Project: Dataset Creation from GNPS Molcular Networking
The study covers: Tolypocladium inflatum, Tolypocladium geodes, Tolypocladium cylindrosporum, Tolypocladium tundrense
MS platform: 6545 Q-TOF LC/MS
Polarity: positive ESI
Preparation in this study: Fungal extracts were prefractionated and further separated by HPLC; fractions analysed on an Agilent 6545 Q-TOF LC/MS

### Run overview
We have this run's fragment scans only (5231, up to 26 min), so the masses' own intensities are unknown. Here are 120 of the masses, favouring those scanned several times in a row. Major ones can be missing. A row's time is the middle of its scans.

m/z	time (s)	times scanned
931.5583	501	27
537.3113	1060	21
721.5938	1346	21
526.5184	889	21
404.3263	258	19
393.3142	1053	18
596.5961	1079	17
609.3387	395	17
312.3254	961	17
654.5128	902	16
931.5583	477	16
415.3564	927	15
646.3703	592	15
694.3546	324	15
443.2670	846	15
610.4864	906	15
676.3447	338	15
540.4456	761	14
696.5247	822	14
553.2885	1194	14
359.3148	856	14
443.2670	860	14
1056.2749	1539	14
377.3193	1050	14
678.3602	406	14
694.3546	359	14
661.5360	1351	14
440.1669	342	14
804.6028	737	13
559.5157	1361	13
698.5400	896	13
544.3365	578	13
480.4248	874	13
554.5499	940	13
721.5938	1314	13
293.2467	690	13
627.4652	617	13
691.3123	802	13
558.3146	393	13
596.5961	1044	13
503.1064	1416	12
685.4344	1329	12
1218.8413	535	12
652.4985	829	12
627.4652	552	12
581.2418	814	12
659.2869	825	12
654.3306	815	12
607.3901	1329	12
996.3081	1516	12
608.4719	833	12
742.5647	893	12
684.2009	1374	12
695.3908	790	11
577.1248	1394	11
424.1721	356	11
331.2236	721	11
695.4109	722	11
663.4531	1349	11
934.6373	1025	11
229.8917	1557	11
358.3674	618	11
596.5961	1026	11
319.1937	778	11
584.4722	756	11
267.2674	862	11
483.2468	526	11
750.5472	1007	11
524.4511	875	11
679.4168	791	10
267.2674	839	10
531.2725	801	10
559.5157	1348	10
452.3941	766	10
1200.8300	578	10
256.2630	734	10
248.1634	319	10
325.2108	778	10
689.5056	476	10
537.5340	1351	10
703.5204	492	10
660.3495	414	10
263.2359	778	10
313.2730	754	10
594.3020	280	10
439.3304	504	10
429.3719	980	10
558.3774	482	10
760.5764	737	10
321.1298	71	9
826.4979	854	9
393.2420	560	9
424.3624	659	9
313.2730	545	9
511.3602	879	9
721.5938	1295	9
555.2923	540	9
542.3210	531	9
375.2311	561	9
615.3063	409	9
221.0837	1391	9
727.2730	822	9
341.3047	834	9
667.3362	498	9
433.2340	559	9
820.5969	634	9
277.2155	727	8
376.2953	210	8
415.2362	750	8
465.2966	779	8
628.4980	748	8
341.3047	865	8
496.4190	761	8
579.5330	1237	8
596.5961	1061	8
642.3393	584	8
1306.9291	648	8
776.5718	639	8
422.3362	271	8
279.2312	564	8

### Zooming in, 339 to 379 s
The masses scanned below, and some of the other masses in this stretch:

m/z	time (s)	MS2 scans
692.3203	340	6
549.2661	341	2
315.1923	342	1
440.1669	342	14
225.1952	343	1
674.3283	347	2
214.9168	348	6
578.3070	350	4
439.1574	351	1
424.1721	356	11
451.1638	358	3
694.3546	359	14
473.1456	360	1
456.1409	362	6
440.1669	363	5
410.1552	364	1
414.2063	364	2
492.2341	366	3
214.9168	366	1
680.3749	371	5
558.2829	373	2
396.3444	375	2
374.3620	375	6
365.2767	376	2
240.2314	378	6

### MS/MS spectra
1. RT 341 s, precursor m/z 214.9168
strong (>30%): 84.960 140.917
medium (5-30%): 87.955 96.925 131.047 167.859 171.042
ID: Reads as inorganic or metal-containing ion.

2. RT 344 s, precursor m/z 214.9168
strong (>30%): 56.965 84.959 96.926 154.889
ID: Reads as inorganic or metal-containing ion.

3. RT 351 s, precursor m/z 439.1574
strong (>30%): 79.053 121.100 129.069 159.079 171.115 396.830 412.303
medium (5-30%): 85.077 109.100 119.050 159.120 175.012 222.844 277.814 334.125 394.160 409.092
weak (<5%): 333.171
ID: Low-mass fragments fit 129.069 C10H9+, 109.100 C8H13+, 85.077 C4H9N2+. No confident formula. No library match.

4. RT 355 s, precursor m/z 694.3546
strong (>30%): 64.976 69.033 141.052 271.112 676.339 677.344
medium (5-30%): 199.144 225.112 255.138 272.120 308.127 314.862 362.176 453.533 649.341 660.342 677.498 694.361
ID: C39H45FN7O4+ fits the precursor's mass; [M+H]+ of C39H44FN7O4. Structure not assigned.
Peak assignments:
69.033 C4H5O+
199.144 C10H19N2O2+
272.120 C15H15FN3O+
676.339 C39H43FN7O3+ (H2O lost)
677.344 C39H44FN7O3+•

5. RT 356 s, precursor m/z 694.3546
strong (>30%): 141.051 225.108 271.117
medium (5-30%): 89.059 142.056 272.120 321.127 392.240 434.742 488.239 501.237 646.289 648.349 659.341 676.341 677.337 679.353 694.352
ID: Low-mass fragments fit 89.059 C4H9O2+. Candidate ion formulas, none certain: C34H52N3O12+, score 0.46; C37H53NNaO10+, score 0.44. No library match.

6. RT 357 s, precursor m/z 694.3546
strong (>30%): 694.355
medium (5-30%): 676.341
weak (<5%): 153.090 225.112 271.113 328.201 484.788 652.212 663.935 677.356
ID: Candidate ion formulas, none certain: C32H57NO13P+, score 0.63; C37H53NNaO10+, score 0.31. Top candidate: [M+H]+ of C32H56NO13P. Assuming C32H57NO13P+: fragments: 676.341 C32H55NO12P+, 225.112 C12H17O4+, 153.090 C9H13O2+. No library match.

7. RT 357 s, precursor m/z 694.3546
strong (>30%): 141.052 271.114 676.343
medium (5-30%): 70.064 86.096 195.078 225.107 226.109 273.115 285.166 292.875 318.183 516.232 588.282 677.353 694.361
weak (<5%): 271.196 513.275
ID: Losses from the precursor: H2O to 676.343. Low-mass fragments fit 86.096 C5H12N+, 70.064 C4H8N+. No confident formula. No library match.

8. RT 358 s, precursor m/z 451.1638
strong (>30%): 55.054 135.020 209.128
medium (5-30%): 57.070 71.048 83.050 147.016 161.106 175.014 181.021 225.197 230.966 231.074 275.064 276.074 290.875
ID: Ion formula probably C23H24ClN6O2+.
Peak assignments:
55.054 C4H7+
57.070 C4H9+
71.048 C4H7O+
135.020 C5H8ClO2+
161.106 C10H13N2+
231.074 C7H12ClN6O+
276.074 C14H8N6O+•

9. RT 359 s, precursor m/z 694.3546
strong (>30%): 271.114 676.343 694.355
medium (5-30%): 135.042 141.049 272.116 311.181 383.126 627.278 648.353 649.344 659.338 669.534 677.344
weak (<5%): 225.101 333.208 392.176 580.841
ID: Losses from the precursor: H2O to 676.343. No confident formula. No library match.

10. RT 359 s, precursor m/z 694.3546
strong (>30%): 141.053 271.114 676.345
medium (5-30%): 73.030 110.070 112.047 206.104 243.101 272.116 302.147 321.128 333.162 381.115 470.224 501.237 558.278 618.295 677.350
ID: Losses from the precursor: H2O to 676.345. Low-mass fragments fit 110.070 C5H8N3+. Candidate ion formulas, none certain: C34H52N3O12+, score 0.17. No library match.

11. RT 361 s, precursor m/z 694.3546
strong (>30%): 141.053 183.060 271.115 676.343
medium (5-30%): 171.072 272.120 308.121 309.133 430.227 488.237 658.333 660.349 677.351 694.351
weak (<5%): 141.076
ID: C38H47F3N5O4+ fits the precursor's mass; [M+H]+ of C38H46F3N5O4. Structure not assigned.
Peak assignments:
141.053 C5H8F3O+
171.072 C8H9F2N2+
183.060 C13H8F+
658.333 C38H43F3N5O2+ (2 H2O lost)
676.343 C38H45F3N5O3+ (H2O lost)
677.351 C38H46F3N5O3+•
694.351 C38H47F3N5O4+ (precursor)

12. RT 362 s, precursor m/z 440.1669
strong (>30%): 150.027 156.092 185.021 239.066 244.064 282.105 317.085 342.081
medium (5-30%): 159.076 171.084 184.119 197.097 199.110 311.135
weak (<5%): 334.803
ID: Ion formula probably C20H22N7O5+. This scan alone may not settle the call.
Peak assignments:
159.076 C6H11N2O3+
184.119 C7H14N5O+
197.097 C14H13O+
199.110 C12H13N3+•
317.085 C12H11N7O4+•
342.081 C15H12N5O5+ (C5H10N2 lost)
Possible structures for C20H23N7O6 [M+H-H2O]+ (probability):
5,10-Methylenetetrahydrofolate, Nc1nc2c(c(=O)[nH]1)N1CN(c3ccc(C(=O)NC(CCC(=O)O)C(=O)O)cc3)CC1CN2: 0.20
not listed: 0.80

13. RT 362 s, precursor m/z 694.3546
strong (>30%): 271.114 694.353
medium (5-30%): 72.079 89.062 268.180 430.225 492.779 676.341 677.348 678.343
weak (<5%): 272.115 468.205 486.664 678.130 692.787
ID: Losses from the precursor: H2O to 676.341. Candidate ion formulas, none certain: C34H52N3O12+, score 0.20. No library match.

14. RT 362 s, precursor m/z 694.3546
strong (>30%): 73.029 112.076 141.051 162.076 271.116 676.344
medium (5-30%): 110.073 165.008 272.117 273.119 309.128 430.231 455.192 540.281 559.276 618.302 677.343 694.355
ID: Losses from the precursor: H2O to 676.344. Low-mass fragments fit 112.076 C6H10NO+. Candidate ion formulas, none certain: C34H52N3O12+, score 0.15. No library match.

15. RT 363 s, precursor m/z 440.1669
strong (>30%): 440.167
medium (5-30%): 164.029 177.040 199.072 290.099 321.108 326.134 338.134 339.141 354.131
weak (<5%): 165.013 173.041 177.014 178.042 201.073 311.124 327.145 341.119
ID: Ion formula probably C20H22N7O5+. This scan alone may not settle the call.
Peak assignments:
177.040 C7H5N4O2+
290.099 C11H12N7O3+
311.124 C15H15N6O2+
321.108 C16H13N6O2+
326.134 C15H16N7O2+
327.145 C17H19N4O3+
338.134 C16H16N7O2+
354.131 C16H16N7O3+ (C4H6O2 lost)
440.167 C20H22N7O5+ (precursor)
Possible structures for C20H23N7O6 [M+H-H2O]+ (probability):
5,10-Methylenetetrahydrofolate, Nc1nc2c(c(=O)[nH]1)N1CN(c3ccc(C(=O)NC(CCC(=O)O)C(=O)O)cc3)CC1CN2: 0.17
not listed: 0.83

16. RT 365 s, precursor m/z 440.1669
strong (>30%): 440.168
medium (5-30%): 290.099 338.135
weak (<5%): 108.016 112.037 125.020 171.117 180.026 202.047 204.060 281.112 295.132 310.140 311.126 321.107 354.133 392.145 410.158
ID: Losses from the precursor: CH2O to 410.158, C5H7NO3 to 311.126. Low-mass fragments fit 171.117 C13H15+. No confident formula. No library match.

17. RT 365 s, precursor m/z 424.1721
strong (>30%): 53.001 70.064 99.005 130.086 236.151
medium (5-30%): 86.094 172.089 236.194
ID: Low-mass fragments fit 70.064 C4H8N+. Candidate ion formulas, none certain: C20H30N3O3S2+, score 0.09. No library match.

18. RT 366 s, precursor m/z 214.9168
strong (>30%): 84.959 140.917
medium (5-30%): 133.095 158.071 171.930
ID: Ion formula probably C3H2Cl2N2O3P+. Some main peaks are unassigned, so the spectrum may be mixed.

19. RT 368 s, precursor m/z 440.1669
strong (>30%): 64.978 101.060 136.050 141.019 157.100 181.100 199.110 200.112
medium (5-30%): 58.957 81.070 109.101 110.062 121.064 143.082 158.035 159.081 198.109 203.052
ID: Ion formula probably C22H27NNaO7+. This scan alone may not settle the call.
Peak assignments:
81.070 C6H9+
101.060 C5H9O2+
109.101 C8H13+
121.064 C8H9O+
141.019 C7H4NNaO+•
157.100 C12H13+
158.035 C10H6O2+•
159.081 C11H11O+
181.100 C14H13+
198.109 C8H17NNaO3+
199.110 C14H15O+
203.052 C6H12NaO6+

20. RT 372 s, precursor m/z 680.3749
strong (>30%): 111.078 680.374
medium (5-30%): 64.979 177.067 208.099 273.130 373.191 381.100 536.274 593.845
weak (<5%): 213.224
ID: Candidate ion formulas, none certain: C30H60NNaO12P+, score 0.09. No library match.

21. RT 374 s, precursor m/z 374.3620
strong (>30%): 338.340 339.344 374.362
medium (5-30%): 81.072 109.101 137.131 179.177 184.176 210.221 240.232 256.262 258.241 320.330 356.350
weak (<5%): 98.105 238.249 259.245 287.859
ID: Ion C22H48NO3+, likely [M+H]+ of C22H47NO3; structure open.
Peak assignments:
109.101 C8H13+
256.262 C16H34NO+
258.241 C15H32NO2+
320.330 C22H42N+ (3 H2O lost)
338.340 C22H44NO+ (2 H2O lost)
356.350 C22H46NO2+ (H2O lost)
374.362 C22H48NO3+ (precursor)

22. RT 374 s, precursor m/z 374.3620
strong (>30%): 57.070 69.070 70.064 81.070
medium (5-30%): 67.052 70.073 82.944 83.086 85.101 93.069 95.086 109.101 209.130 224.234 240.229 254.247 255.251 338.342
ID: Ion formula probably C22H48NO3+.
Peak assignments:
57.070 C4H9+
69.070 C5H9+
81.070 C6H9+
83.086 C6H11+
85.101 C6H13+
93.069 C7H9+
95.086 C7H11+
109.101 C8H13+
338.342 C22H44NO+ (2 H2O lost)

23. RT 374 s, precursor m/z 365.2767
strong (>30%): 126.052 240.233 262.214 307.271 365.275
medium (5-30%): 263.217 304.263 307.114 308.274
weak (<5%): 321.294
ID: Lauramidopropyl betaine, CCCCCCCCCCCC(=O)NCCC[N+](C)(C)CC(=O)[O-] or a close isomer (C19H38N2O3, [M+Na]+).
Peak assignments:
126.052 C4H9NNaO2+
240.233 C15H30NO+
262.214 C15H29NNaO+
307.271 C17H36N2NaO+ (C2H2O2 lost)
365.275 C19H38N2NaO3+ (precursor)

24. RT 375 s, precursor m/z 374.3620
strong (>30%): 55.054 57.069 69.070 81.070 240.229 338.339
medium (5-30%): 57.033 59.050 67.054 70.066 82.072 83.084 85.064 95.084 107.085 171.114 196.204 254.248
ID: Ion formula probably C22H48NO3+.
Peak assignments:
55.054 C4H7+
57.033 C3H5O+
57.069 C4H9+
59.050 C3H7O+
67.054 C5H7+
69.070 C5H9+
81.070 C6H9+
85.064 C5H9O+
107.085 C8H11+
Possible structures for C22H44O3 [M+NH4]+ (probability):
22-hydroxydocosanoate, O=C(O)CCCCCCCCCCCCCCCCCCCCCO: 0.20
9-hydroxydocosanoic acid, CCCCCCCCCCCCCC(O)CCCCCCCC(=O)O: 0.07
not listed: 0.73

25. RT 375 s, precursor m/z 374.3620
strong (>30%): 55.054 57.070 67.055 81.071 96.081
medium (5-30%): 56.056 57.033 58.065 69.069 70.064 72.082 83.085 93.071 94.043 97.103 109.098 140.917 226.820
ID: Ion formula probably C22H48NO3+.
Peak assignments:
55.054 C4H7+
57.033 C3H5O+
57.070 C4H9+
67.055 C5H7+
69.069 C5H9+
83.085 C6H11+

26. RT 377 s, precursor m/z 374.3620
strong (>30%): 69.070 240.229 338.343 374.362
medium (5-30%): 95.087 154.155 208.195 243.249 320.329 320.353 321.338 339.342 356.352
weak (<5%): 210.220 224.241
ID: Ion formula probably C22H48NO3+.
Peak assignments:
69.070 C5H9+
320.329 C22H42N+ (3 H2O lost)
338.343 C22H44NO+ (2 H2O lost)
356.352 C22H46NO2+ (H2O lost)
374.362 C22H48NO3+ (precursor)

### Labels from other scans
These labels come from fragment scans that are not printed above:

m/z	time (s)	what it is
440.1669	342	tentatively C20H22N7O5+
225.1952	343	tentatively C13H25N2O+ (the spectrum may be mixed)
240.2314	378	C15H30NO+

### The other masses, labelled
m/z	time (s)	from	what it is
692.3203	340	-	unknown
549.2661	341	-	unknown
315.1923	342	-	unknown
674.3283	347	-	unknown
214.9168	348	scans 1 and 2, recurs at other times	probably an inorganic or metal-containing ion (perhaps background, or a peak's tail)
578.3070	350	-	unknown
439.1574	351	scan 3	unknown
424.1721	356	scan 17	unknown
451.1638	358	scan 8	tentatively C23H24ClN6O2+
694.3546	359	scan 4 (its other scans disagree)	probably C39H44FN7O4 [M+H]+
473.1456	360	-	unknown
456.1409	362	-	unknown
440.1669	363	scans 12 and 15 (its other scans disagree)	tentatively C20H22N7O5+
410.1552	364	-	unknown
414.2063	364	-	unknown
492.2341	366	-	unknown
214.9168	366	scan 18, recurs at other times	tentatively C3H2Cl2N2O3P+ (the spectrum may be mixed) (perhaps background, or a peak's tail)
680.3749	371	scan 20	unknown
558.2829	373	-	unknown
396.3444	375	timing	probably [M+Na]+ of the molecule that gives 374.3620 (C22H47NO3)
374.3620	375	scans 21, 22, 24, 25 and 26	probably C22H47NO3 [M+H]+
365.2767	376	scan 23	Lauramidopropyl betaine or an isomer, C19H38N2O3 [M+Na]+, usually a lab contaminant

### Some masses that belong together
- At 375 s, 2 masses probably come from one molecule, C22H47NO3: 374.3620 [M+H]+ and 396.3444 [M+Na]+.